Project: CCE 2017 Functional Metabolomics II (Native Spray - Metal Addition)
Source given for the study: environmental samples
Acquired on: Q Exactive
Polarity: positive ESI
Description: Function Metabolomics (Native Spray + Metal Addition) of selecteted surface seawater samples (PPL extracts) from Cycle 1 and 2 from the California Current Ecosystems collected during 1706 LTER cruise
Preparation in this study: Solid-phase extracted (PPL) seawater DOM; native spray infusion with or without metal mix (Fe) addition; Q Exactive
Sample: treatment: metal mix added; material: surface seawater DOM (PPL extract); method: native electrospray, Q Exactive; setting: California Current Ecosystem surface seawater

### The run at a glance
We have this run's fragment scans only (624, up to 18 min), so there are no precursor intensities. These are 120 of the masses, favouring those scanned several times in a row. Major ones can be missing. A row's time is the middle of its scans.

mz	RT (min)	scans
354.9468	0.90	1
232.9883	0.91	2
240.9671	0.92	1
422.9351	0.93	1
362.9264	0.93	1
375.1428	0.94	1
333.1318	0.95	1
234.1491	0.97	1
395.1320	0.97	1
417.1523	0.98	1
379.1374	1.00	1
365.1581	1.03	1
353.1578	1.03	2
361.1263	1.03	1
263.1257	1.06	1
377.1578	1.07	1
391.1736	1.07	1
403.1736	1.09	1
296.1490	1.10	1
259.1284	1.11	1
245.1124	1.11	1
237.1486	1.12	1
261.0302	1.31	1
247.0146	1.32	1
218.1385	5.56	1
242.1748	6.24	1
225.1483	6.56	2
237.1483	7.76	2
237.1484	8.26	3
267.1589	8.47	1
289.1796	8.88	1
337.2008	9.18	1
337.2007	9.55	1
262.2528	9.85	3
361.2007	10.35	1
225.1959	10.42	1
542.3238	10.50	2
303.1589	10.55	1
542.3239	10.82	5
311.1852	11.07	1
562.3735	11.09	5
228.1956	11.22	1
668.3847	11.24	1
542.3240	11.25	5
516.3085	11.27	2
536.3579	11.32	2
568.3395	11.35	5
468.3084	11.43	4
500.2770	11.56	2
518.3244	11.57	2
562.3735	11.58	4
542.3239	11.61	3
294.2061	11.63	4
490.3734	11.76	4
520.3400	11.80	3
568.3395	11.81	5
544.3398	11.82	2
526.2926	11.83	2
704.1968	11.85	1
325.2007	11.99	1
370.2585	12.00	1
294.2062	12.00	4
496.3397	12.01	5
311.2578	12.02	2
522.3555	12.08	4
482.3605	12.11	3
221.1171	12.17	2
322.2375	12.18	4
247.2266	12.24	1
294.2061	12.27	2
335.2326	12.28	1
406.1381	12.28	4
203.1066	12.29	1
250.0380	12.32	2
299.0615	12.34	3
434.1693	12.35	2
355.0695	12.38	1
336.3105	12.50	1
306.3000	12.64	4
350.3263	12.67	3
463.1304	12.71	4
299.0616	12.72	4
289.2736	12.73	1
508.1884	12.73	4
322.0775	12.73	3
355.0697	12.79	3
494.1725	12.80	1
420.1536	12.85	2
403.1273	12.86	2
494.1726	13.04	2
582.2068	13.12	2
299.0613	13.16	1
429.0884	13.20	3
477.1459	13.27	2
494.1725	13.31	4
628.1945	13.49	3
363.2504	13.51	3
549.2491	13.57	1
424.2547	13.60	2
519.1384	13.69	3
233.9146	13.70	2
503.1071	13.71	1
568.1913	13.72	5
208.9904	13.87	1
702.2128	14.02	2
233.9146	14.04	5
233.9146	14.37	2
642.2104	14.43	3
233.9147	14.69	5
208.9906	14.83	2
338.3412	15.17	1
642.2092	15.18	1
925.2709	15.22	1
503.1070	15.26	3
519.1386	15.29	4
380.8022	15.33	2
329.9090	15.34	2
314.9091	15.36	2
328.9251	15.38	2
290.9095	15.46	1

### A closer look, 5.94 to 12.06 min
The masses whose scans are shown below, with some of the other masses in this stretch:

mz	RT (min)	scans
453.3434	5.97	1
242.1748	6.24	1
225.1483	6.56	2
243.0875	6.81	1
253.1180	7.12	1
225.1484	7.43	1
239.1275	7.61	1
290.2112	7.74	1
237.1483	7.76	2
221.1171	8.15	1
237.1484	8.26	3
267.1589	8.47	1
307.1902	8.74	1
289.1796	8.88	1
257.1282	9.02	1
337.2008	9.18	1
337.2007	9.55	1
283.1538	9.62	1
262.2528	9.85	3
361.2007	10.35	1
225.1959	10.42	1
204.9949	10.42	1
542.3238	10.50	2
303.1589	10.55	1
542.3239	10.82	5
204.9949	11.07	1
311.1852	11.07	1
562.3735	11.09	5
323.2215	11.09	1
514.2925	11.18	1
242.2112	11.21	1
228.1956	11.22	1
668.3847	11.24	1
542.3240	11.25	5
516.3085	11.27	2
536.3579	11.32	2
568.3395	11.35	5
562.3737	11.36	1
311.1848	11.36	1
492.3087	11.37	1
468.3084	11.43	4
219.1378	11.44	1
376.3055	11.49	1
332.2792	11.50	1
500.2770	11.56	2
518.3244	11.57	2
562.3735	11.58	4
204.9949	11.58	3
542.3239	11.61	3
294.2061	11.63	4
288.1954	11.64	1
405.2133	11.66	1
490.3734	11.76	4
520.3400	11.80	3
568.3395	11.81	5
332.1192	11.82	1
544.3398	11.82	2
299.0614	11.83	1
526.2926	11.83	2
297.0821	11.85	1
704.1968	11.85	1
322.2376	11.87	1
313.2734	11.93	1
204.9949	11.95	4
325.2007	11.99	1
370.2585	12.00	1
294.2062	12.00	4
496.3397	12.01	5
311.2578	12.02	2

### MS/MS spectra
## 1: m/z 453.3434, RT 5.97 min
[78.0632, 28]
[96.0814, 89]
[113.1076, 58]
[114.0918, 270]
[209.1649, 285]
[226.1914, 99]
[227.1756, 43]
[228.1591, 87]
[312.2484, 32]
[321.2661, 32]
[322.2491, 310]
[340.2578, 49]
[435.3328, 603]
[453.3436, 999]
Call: The ion is C24H45N4O4+.
Peak formulas, by exact mass:
  96.0814 = C6H10N+
  113.1076 = C6H13N2+
  114.0918 = C6H12NO+
  209.1649 = C12H21N2O+
  226.1914 = C12H24N3O+
  227.1756 = C12H23N2O2+
  321.2661 = C18H33N4O+ loss of C6H12O3
  322.2491 = C18H32N3O2+ loss of C6H13NO2
  453.3436 = C24H45N4O4+ (precursor)

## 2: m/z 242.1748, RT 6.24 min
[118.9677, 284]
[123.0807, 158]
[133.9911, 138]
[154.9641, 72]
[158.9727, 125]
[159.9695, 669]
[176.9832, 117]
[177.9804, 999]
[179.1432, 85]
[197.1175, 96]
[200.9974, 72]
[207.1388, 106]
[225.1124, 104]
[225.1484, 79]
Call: The ion is C13H24NO3+. A better scan would help confirm this. Some main peaks are unassigned, so the spectrum may be mixed.

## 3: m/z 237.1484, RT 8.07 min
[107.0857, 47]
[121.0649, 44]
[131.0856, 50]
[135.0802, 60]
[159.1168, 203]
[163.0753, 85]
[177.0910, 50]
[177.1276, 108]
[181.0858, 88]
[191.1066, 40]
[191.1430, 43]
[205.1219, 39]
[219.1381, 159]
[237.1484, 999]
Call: Likely formula C14H20O3 ([M+H]+, ion C14H21O3+).
Peak formulas, by exact mass:
  107.0857 = C8H11+ loss of C6H10O3
  121.0649 = C8H9O+ loss of C6H12O2
  131.0856 = C10H11+ loss of C4H10O3
  135.0802 = C9H11O+ loss of C5H10O2
  159.1168 = C12H15+ loss of C2H6O3
  163.0753 = C10H11O2+ loss of C4H10O
  177.0910 = C11H13O2+ loss of C3H8O
  177.1276 = C12H17O+ loss of C2H4O2
  181.0858 = C10H13O3+ loss of C4H8
  191.1066 = C12H15O2+ loss of C2H6O
  191.1430 = C13H19O+ loss of CH2O2
  219.1381 = C14H19O2+ loss of H2O
  237.1484 = C14H21O3+ (precursor)

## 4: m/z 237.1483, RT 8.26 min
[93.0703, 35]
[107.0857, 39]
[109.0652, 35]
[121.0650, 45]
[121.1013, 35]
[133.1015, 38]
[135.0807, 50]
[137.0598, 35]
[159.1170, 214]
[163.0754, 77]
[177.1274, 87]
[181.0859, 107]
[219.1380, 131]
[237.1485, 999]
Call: Likely formula C14H20O3 ([M+H]+, ion C14H21O3+).
Peak formulas, by exact mass:
  93.0703 = C7H9+ loss of C7H12O3
  107.0857 = C8H11+ loss of C6H10O3
  109.0652 = C7H9O+ loss of C7H12O2
  121.0650 = C8H9O+ loss of C6H12O2
  121.1013 = C9H13+ loss of C5H8O3
  133.1015 = C10H13+ loss of C4H8O3
  135.0807 = C9H11O+ loss of C5H10O2
  137.0598 = C8H9O2+ loss of C6H12O
  159.1170 = C12H15+ loss of C2H6O3
  163.0754 = C10H11O2+ loss of C4H10O
  177.1274 = C12H17O+ loss of C2H4O2
  181.0859 = C10H13O3+ loss of C4H8
  219.1380 = C14H19O2+ loss of H2O
  237.1485 = C14H21O3+ (precursor)

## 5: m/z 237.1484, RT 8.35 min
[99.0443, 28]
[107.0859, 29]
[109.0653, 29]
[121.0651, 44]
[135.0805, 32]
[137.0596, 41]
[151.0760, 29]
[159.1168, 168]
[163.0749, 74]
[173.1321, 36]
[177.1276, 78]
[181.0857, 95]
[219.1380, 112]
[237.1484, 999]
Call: Likely formula C14H20O3 ([M+H]+, ion C14H21O3+).
Peak formulas, by exact mass:
  99.0443 = C5H7O2+ loss of C9H14O
  107.0859 = C8H11+ loss of C6H10O3
  109.0653 = C7H9O+ loss of C7H12O2
  121.0651 = C8H9O+ loss of C6H12O2
  135.0805 = C9H11O+ loss of C5H10O2
  137.0596 = C8H9O2+ loss of C6H12O
  151.0760 = C9H11O2+ loss of C5H10O
  159.1168 = C12H15+ loss of C2H6O3
  163.0749 = C10H11O2+ loss of C4H10O
  177.1276 = C12H17O+ loss of C2H4O2
  181.0857 = C10H13O3+ loss of C4H8
  219.1380 = C14H19O2+ loss of H2O
  237.1484 = C14H21O3+ (precursor)

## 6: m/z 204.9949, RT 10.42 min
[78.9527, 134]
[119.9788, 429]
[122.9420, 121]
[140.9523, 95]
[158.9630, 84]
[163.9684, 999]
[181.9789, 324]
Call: Likely inorganic or metal-containing ion.

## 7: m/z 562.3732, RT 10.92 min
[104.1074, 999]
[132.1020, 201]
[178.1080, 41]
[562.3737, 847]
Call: [M+H]+ of C32H51NO7; a weak lead is LDGCC 22:6, CCC=CCC=CCC=CCC=CCC=CCC=CCCC(=O)OCC(O)COC(OCC[N+](C)(C)C)C(=O)[O-] or something close to it.
Peak formulas, by exact mass:
  104.1074 = C5H14NO+
  132.1020 = C6H14NO2+
  178.1080 = C7H16NO4+
  562.3737 = C32H52NO7+ (precursor)

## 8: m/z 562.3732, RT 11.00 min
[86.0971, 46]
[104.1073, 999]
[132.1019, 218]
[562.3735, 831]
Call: [M+H]+ of C32H51NO7; a weak lead is LDGCC 22:6, CCC=CCC=CCC=CCC=CCC=CCC=CCCC(=O)OCC(O)COC(OCC[N+](C)(C)C)C(=O)[O-] or something close to it.
Peak formulas, by exact mass:
  86.0971 = C5H12N+
  104.1073 = C5H14NO+
  132.1019 = C6H14NO2+
  562.3735 = C32H52NO7+ (precursor)

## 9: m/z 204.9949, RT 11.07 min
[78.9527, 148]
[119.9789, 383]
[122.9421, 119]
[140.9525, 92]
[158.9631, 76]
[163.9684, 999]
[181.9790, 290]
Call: Likely inorganic or metal-containing ion.

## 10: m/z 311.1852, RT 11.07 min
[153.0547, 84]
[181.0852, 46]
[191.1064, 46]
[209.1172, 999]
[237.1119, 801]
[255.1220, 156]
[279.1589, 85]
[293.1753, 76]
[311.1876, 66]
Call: Likely formula C17H26O5 ([M+H]+, ion C17H27O5+).
Peak formulas, by exact mass:
  153.0547 = C8H9O3+ loss of C9H18O2
  191.1064 = C12H15O2+ loss of C5H12O3
  209.1172 = C12H17O3+ loss of C5H10O2
  293.1753 = C17H25O4+ loss of H2O
  311.1876 = C17H27O5+ (precursor)

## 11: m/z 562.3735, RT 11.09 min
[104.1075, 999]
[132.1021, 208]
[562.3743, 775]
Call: [M+H]+ of C32H51NO7; a weak lead is LDGCC 22:6, CCC=CCC=CCC=CCC=CCC=CCC=CCCC(=O)OCC(O)COC(OCC[N+](C)(C)C)C(=O)[O-] or something close to it. Class: Glycerolipids.
Peak formulas, by exact mass:
  104.1075 = C5H14NO+
  132.1021 = C6H14NO2+
  562.3743 = C32H52NO7+ (precursor)

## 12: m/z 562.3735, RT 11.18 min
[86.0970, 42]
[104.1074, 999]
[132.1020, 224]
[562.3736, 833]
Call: [M+H]+ of C32H51NO7; a weak lead is LDGCC 22:6, CCC=CCC=CCC=CCC=CCC=CCC=CCCC(=O)OCC(O)COC(OCC[N+](C)(C)C)C(=O)[O-] or something close to it.
Peak formulas, by exact mass:
  86.0970 = C5H12N+
  104.1074 = C5H14NO+
  132.1020 = C6H14NO2+
  562.3736 = C32H52NO7+ (precursor)

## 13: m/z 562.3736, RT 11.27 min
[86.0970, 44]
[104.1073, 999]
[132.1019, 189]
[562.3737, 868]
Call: [M+H]+ of C32H51NO7; a weak lead is LDGCC 22:6, CCC=CCC=CCC=CCC=CCC=CCC=CCCC(=O)OCC(O)COC(OCC[N+](C)(C)C)C(=O)[O-] or something close to it.
Peak formulas, by exact mass:
  86.0970 = C5H12N+
  104.1073 = C5H14NO+
  132.1019 = C6H14NO2+
  562.3737 = C32H52NO7+ (precursor)

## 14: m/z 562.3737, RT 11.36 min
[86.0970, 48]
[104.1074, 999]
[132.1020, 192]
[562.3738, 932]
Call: [M+H]+ of C32H51NO7; a weak lead is LDGCC 22:6, CCC=CCC=CCC=CCC=CCC=CCC=CCCC(=O)OCC(O)COC(OCC[N+](C)(C)C)C(=O)[O-] or something close to it.
Peak formulas, by exact mass:
  86.0970 = C5H12N+
  104.1074 = C5H14NO+
  132.1020 = C6H14NO2+
  562.3738 = C32H52NO7+ (precursor)

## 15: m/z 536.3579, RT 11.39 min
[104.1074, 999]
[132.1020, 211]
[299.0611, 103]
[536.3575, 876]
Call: Ranked ion formulas (unconfirmed): C30H50NO7+ 0.86. The first would be C30H49NO7 as [M+H]+. Assuming C30H50NO7+: fragment formulas: 132.1020 C6H14NO2+, 104.1074 C5H14NO+. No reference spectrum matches.

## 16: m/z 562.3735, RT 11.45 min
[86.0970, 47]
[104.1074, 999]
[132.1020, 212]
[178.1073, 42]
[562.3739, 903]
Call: [M+H]+ of C32H51NO7; a weak lead is LDGCC 22:6, CCC=CCC=CCC=CCC=CCC=CCC=CCCC(=O)OCC(O)COC(OCC[N+](C)(C)C)C(=O)[O-] or something close to it.
Peak formulas, by exact mass:
  86.0970 = C5H12N+
  104.1074 = C5H14NO+
  132.1020 = C6H14NO2+
  178.1073 = C7H16NO4+
  562.3739 = C32H52NO7+ (precursor)

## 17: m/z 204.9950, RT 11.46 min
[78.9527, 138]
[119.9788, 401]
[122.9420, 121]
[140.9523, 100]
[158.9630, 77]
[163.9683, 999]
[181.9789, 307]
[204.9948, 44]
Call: Likely inorganic or metal-containing ion.

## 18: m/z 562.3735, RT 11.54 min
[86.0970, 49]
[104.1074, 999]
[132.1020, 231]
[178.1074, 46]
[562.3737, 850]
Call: [M+H]+ of C32H51NO7; a weak lead is LDGCC 22:6, CCC=CCC=CCC=CCC=CCC=CCC=CCCC(=O)OCC(O)COC(OCC[N+](C)(C)C)C(=O)[O-] or something close to it.
Peak formulas, by exact mass:
  86.0970 = C5H12N+
  104.1074 = C5H14NO+
  132.1020 = C6H14NO2+
  178.1074 = C7H16NO4+
  562.3737 = C32H52NO7+ (precursor)

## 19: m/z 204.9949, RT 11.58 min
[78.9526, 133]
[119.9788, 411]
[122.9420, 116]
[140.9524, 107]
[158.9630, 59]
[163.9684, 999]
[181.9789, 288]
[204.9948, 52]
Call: Likely inorganic or metal-containing ion.

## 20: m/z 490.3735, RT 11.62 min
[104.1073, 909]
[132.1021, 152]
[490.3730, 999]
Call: [M+H]+ of C26H51NO7; probably LDGCC 16:0, CCCCCCCCCCCCCCCC(=O)OCC(O)COC(OCC[N+](C)(C)C)C(=O)[O-] or a near isomer.
Peak formulas, by exact mass:
  104.1073 = C5H14NO+
  132.1021 = C6H14NO2+
  490.3730 = C26H52NO7+ (precursor)

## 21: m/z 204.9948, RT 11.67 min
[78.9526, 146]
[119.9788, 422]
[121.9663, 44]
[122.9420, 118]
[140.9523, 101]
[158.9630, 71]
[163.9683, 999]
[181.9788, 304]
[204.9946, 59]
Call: Likely inorganic or metal-containing ion.

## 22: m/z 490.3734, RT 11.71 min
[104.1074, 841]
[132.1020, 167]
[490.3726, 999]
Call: Low-mass fragments fit 132.1020 C6H14NO2+, 104.1074 C5H14NO+. Commonly read as 104.1074 (choline), though other structures fit. Ranked ion formulas (unconfirmed): C26H52NO7+ 0.85. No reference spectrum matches.

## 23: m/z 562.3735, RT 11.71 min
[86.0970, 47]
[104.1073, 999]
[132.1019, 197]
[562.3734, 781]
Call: [M+H]+ of C32H51NO7; a weak lead is LDGCC 22:6, CCC=CCC=CCC=CCC=CCC=CCC=CCCC(=O)OCC(O)COC(OCC[N+](C)(C)C)C(=O)[O-] or something close to it.
Peak formulas, by exact mass:
  86.0970 = C5H12N+
  104.1073 = C5H14NO+
  132.1019 = C6H14NO2+
  562.3734 = C32H52NO7+ (precursor)

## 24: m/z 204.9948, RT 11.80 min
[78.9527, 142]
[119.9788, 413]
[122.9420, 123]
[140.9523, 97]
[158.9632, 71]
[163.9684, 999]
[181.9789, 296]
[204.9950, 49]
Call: Likely inorganic or metal-containing ion.

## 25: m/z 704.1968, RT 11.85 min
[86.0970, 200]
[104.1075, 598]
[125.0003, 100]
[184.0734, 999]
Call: Low-mass fragments fit 104.1075 C5H14NO+, 86.0970 C5H12N+. Commonly read as 104.1075 (choline), though other structures fit. No confident formula. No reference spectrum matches.

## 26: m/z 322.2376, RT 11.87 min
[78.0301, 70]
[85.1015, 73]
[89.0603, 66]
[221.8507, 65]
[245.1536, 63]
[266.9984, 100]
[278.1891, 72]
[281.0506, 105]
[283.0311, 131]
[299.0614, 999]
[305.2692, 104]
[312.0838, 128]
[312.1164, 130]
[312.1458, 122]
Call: Low-mass fragments fit 89.0603 C4H9O2+, 85.1015 C6H13+. No confident formula. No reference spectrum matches.

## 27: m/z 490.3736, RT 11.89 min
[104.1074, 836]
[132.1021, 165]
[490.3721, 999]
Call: Low-mass fragments fit 132.1021 C6H14NO2+, 104.1074 C5H14NO+. Commonly read as 104.1074 (choline), though other structures fit. Ranked ion formulas (unconfirmed): C26H52NO7+ 0.74. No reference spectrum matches.

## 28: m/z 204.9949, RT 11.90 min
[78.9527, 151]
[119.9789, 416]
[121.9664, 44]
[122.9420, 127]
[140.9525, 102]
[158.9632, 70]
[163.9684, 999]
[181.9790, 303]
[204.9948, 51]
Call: Likely inorganic or metal-containing ion.

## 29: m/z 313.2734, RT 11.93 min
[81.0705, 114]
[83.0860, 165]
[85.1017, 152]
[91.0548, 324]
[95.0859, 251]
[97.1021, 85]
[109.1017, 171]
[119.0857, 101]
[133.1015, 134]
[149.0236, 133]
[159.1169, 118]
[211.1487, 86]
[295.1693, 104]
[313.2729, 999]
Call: Ranked ion formulas (unconfirmed): C19H37O3+ 0.71. Assuming C19H37O3+: assigned ions: 159.1169 C12H15+, 133.1015 C10H13+, 119.0857 C9H11+, 109.1017 C8H13+, 97.1021 C7H13+, 95.0859 C7H11+, 91.0548 C7H7+, 85.1017 C6H13+, 83.0860 C6H11+, 81.0705 C6H9+. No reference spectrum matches.

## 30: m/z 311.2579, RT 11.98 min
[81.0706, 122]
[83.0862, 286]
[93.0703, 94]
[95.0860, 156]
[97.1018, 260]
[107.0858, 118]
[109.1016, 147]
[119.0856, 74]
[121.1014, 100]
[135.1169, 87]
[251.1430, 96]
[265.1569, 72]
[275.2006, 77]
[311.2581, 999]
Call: The ion is C19H35O3+.
Peak formulas, by exact mass:
  81.0706 = C6H9+
  83.0862 = C6H11+
  93.0703 = C7H9+
  95.0860 = C7H11+
  97.1018 = C7H13+
  107.0858 = C8H11+
  109.1016 = C8H13+
  119.0856 = C9H11+
  121.1014 = C9H13+ loss of C10H22O3
  135.1169 = C10H15+ loss of C9H20O3
  311.2581 = C19H35O3+ (precursor)

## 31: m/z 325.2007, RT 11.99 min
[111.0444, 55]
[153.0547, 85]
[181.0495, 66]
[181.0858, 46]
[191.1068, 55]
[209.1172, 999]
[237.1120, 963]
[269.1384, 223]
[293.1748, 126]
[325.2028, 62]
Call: Likely formula C18H28O5 ([M+H]+, ion C18H29O5+).
Peak formulas, by exact mass:
  111.0444 = C6H7O2+
  153.0547 = C8H9O3+ loss of C10H20O2
  181.0495 = C9H9O4+ loss of C9H20O
  181.0858 = C10H13O3+ loss of C8H16O2
  191.1068 = C12H15O2+ loss of C6H14O3
  209.1172 = C12H17O3+ loss of C6H12O2
  237.1120 = C13H17O4+ loss of C5H12O
  269.1384 = C14H21O5+ loss of C4H8
  293.1748 = C17H25O4+ loss of CH4O
  325.2028 = C18H29O5+ (precursor)

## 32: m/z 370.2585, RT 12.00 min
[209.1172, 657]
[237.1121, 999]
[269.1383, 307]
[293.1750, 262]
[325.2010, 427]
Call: Tentative composition C20H36NO5+.
Peak formulas, by exact mass:
  209.1172 = C12H17O3+ loss of C8H19NO2
  269.1383 = C14H21O5+ loss of C6H15N
  293.1750 = C17H25O4+
  325.2010 = C18H29O5+ loss of C2H7N

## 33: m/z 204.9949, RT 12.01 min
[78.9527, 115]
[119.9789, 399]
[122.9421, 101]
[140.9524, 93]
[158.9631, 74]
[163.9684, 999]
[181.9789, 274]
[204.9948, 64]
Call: Likely inorganic or metal-containing ion.

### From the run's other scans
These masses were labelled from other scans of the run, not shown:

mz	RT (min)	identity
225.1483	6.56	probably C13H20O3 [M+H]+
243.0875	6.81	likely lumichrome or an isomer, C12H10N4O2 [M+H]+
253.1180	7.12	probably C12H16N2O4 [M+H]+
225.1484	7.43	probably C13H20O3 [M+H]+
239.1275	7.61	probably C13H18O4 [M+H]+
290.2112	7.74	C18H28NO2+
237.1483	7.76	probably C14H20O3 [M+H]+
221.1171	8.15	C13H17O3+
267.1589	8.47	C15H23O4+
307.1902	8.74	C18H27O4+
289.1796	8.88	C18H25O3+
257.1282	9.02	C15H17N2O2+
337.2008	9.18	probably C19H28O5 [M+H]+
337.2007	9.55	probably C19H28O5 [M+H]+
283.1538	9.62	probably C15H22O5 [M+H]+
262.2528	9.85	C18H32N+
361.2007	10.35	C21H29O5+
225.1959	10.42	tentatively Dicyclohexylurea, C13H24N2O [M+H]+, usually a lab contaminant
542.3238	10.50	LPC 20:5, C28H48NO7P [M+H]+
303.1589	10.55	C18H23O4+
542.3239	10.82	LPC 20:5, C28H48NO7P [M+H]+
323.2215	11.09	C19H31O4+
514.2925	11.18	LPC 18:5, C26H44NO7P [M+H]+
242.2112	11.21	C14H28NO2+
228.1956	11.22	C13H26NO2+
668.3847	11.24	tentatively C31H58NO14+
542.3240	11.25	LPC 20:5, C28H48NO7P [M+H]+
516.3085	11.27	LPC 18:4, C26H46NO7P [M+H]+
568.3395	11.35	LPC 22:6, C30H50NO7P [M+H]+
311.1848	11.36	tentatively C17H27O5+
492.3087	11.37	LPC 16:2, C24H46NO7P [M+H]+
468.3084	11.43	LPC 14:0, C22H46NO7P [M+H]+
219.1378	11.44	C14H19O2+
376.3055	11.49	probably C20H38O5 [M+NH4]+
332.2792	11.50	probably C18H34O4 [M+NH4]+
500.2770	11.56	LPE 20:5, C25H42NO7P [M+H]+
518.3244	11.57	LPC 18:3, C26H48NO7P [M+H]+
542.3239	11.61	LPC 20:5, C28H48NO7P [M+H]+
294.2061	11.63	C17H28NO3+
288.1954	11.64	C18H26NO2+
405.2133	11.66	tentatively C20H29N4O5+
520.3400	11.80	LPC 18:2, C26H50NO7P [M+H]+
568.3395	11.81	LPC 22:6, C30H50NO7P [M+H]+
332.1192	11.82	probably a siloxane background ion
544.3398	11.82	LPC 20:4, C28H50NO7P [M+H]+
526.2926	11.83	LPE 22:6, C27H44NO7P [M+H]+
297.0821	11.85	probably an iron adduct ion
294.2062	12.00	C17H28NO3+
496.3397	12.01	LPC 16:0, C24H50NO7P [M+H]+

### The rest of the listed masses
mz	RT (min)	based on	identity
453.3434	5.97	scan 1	C24H45N4O4+
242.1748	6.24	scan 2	probably C13H24NO3+ (the spectrum may be mixed)
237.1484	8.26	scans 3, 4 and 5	probably C14H20O3 [M+H]+
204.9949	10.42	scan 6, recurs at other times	probably an inorganic or metal-containing ion (perhaps background, or a peak's tail)
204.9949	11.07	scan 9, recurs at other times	probably an inorganic or metal-containing ion (perhaps background, or a peak's tail)
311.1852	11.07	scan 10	probably C17H26O5 [M+H]+
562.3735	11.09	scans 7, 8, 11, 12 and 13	tentatively LDGCC 22:6 or an isomer, C32H51NO7 [M+H]+
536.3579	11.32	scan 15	unknown
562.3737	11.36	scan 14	tentatively LDGCC 22:6 or an isomer, C32H51NO7 [M+H]+
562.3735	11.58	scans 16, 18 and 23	tentatively LDGCC 22:6 or an isomer, C32H51NO7 [M+H]+
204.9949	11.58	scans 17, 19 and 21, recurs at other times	probably an inorganic or metal-containing ion (perhaps background, or a peak's tail)
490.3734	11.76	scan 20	likely LDGCC 16:0 or an isomer, C26H51NO7 [M+H]+
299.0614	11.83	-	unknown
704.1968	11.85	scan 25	unknown
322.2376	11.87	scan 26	unknown
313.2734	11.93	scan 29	unknown
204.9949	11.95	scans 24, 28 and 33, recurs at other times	probably an inorganic or metal-containing ion (perhaps background, or a peak's tail)
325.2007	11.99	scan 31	probably C18H28O5 [M+H]+
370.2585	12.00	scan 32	tentatively C20H36NO5+
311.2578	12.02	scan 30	C19H35O3+